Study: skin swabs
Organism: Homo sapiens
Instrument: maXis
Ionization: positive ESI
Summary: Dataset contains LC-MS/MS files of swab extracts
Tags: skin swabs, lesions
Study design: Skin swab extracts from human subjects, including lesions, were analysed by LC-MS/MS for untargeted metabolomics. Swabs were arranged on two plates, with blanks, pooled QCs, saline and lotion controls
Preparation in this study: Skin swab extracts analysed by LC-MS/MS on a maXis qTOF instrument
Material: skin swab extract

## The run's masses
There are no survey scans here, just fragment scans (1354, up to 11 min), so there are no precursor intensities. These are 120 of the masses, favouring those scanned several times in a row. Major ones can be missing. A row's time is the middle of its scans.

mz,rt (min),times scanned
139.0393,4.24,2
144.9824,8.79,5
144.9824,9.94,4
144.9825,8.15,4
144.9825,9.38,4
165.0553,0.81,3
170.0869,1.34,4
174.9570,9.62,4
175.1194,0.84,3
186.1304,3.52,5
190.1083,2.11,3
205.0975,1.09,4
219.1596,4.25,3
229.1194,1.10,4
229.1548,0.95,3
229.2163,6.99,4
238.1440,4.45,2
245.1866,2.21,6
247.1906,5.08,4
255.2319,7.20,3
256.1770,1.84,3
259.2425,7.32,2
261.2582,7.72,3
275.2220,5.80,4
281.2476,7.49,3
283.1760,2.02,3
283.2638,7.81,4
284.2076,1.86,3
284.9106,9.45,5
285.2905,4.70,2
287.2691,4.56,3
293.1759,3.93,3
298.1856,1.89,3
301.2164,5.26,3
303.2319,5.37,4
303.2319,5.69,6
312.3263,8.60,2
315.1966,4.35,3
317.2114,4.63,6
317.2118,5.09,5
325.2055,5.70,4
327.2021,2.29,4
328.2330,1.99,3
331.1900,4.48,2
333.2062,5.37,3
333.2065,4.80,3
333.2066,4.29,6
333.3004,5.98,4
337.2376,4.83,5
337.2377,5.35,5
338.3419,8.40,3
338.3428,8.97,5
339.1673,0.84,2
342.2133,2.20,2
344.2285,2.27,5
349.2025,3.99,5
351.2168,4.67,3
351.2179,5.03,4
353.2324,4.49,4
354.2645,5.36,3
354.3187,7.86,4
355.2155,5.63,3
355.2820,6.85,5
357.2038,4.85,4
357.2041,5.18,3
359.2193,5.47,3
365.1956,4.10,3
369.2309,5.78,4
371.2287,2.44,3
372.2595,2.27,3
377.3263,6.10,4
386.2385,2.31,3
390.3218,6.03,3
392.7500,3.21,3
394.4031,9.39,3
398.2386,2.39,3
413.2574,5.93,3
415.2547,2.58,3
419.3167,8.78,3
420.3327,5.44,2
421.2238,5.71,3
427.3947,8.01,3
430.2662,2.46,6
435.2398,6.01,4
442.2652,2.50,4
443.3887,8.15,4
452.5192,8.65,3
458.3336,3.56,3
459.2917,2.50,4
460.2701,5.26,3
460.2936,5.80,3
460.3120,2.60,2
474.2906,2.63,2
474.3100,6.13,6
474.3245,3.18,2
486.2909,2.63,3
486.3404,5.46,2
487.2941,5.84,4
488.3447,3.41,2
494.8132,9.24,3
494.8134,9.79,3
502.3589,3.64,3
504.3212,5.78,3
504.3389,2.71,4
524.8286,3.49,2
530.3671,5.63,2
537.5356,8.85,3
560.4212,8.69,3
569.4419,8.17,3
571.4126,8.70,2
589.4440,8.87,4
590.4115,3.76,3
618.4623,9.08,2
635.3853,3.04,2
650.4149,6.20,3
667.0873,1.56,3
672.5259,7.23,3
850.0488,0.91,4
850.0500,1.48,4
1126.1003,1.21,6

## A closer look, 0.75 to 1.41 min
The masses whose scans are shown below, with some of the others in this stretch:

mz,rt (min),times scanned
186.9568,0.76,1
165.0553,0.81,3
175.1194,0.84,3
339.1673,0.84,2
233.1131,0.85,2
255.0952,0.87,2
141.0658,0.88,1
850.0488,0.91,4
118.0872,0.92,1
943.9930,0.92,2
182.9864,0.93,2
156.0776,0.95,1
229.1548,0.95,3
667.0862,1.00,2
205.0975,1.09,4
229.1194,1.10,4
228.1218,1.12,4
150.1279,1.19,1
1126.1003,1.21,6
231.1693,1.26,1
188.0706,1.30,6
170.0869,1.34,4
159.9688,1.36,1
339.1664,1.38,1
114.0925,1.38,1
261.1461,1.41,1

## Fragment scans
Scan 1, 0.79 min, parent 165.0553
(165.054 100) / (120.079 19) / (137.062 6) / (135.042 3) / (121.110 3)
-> Composition C9H9O3+; not identified further. A better scan would help confirm this.

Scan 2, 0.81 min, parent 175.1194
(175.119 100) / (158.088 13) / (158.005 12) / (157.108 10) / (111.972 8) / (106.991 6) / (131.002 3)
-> Tentative composition C6H15N4O2+. A better scan would help confirm this.

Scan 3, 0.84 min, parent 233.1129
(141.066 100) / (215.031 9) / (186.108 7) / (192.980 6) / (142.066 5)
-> Tentative composition C9H17N2O5+.
Assigned peaks:
- 141.066 = C6H9N2O2+

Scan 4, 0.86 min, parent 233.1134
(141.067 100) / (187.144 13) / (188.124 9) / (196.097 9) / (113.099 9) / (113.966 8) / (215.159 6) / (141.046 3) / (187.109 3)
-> Candidate ion formulas, none certain: C9H17N2O5+ 0.26. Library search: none.

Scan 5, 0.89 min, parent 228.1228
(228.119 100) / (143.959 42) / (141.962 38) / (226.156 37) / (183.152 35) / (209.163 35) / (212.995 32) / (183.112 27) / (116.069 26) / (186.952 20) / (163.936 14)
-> Tentative composition C9H19NNaO4+. Another ion of the same compound would help confirm this. Some main peaks are unassigned, so the spectrum may be mixed.

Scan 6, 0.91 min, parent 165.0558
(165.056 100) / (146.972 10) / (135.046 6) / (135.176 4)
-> Tentative composition C9H9O3+. A better scan would help confirm this.

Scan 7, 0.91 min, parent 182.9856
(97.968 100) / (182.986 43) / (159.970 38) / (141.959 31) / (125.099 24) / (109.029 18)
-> Reads as inorganic or metal-containing ion. A better scan would help confirm this.

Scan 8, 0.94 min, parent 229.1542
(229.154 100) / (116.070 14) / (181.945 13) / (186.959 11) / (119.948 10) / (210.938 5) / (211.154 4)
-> Tentative composition C11H21N2O3+. A better scan would help confirm this.

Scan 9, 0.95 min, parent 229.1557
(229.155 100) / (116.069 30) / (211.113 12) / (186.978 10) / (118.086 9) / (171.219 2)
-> C11H21N2O3+; most likely C11H20N2O3 as [M+H]+. No structure assigned. Likely class: Carboxylic acids and derivatives. A better scan would help confirm this.
Assigned peaks:
- 116.069 = C5H10NO2+
- 118.086 = C5H12NO2+
- 229.155 = C11H21N2O3+ precursor

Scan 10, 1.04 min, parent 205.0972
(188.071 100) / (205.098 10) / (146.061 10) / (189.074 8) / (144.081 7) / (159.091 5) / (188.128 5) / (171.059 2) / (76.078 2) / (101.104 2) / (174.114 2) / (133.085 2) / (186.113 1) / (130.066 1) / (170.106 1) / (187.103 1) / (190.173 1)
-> [M+H]+ of C11H12N2O2, probably Tryptophan, NC(Cc1c[nH]c2ccccc12)C(=O)O. Likely class: Indoles and derivatives.
Assigned peaks:
- 144.081 = C10H10N+
- 146.061 = C9H8NO+
- 159.091 = C10H11N2+ tryptophan immonium
- 188.071 = C11H10NO2+
- 205.098 = C11H13N2O2+ precursor
Candidates for C11H12N2O2 [M+H]+, with the chance of each:
- 0.77 Tryptophan, NC(Cc1c[nH]c2ccccc12)C(=O)O
- 0.23 other

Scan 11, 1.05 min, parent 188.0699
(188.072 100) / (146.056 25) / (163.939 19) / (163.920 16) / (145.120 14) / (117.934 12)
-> Composition C11H10NO2+; not identified further. A better scan would help confirm this.

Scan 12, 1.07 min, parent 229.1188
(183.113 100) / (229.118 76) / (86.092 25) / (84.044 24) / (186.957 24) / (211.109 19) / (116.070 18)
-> [M+H]+ of C10H16N2O4; a weak lead is Pyroglutamylvaline, CC(C)C(NC(=O)C1CCC(=O)N1)C(=O)O or something close to it.
Assigned peaks:
- 84.044 = C4H6NO+
- 116.070 = C5H10NO2+
- 183.113 = C9H15N2O2+
- 211.109 = C10H15N2O3+
- 229.118 = C10H17N2O4+ precursor
Candidates for C10H16N2O4 [M+H]+, with the chance of each:
- 0.37 Pyroglutamylvaline, CC(C)C(NC(=O)C1CCC(=O)N1)C(=O)O
- 0.63 other

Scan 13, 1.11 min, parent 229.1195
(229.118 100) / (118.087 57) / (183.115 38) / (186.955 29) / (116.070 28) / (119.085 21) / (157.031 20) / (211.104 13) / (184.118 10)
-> Composition C10H17N2O4+; not identified further. A better scan would help confirm this.

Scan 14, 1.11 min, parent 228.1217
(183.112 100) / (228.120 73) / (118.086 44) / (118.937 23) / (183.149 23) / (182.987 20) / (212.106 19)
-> Tentative composition C9H19NNaO4+. Another ion of the same compound would help confirm this.

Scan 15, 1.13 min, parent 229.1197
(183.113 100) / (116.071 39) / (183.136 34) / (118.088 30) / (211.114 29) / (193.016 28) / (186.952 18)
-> C10H17N2O4+; most likely C10H16N2O4 as [M+H]+. No structure assigned.
Assigned peaks:
- 116.071 = C5H10NO2+
- 118.088 = C5H12NO2+
- 183.113 = C9H15N2O2+
Candidates for C10H16N2O4 [M+H]+, with the chance of each:
- 0.29 Pyroglutamylvaline, CC(C)C(NC(=O)C1CCC(=O)N1)C(=O)O
- 0.11 3-(3,6-dioxo-5-propan-2-ylpiperazin-2-yl)propanoic acid, CC(C)C1NC(=O)C(CCC(=O)O)NC1=O
- 0.60 other

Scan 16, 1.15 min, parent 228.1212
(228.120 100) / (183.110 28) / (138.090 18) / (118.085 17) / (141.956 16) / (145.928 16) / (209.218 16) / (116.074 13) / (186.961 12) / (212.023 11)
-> Composition C9H19NNaO4+; not identified further. Another ion of the same compound would help confirm this.

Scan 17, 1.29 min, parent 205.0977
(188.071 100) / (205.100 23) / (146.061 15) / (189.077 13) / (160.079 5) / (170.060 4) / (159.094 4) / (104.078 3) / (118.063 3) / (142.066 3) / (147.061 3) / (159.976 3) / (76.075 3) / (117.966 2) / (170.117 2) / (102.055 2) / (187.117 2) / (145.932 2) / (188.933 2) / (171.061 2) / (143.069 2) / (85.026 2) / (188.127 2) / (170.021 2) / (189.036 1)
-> [M+H]+ of C11H12N2O2, probably Tryptophan, NC(Cc1c[nH]c2ccccc12)C(=O)O.
Assigned peaks:
- 146.061 = C9H8NO+
- 188.071 = C11H10NO2+
Candidates for C11H12N2O2 [M+H]+, with the chance of each:
- 0.81 Tryptophan, NC(Cc1c[nH]c2ccccc12)C(=O)O
- 0.19 other

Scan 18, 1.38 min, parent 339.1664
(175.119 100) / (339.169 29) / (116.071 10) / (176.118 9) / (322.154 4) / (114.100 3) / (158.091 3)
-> Tentative composition C15H23N4O5+.
Assigned peaks:
- 116.071 = C5H10NO2+
- 175.119 = C6H15N4O2+
- 176.118 = C10H14N3+
- 339.169 = C15H23N4O5+ precursor

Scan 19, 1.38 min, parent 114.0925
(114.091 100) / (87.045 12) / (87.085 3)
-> Tentative composition C6H12NO+. Possibly formed in the source.

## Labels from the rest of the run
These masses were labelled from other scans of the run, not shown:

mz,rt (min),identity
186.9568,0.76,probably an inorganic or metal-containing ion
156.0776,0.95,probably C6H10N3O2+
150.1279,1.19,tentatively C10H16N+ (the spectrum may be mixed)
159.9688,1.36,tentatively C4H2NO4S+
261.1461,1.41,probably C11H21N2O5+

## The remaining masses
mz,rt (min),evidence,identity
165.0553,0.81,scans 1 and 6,probably C9H9O3+
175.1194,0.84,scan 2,tentatively C6H15N4O2+
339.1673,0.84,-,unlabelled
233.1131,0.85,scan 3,tentatively C9H17N2O5+
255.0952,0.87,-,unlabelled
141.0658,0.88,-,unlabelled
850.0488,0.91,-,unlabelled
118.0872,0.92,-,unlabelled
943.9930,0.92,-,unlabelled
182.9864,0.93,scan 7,probably an inorganic or metal-containing ion
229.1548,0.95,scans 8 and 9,probably C11H20N2O3 [M+H]+
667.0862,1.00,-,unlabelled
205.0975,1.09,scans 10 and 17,"likely Tryptophan, C11H12N2O2 [M+H]+"
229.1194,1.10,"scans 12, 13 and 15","tentatively Pyroglutamylvaline or an isomer, C10H16N2O4 [M+H]+"
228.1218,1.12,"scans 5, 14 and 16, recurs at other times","tentatively C9H19NNaO4+ (the spectrum may be mixed) (perhaps background, or a peak's tail)"
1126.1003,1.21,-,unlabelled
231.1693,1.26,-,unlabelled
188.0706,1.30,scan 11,probably C11H10NO2+
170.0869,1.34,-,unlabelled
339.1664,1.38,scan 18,tentatively C15H23N4O5+
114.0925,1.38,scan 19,tentatively C6H12NO+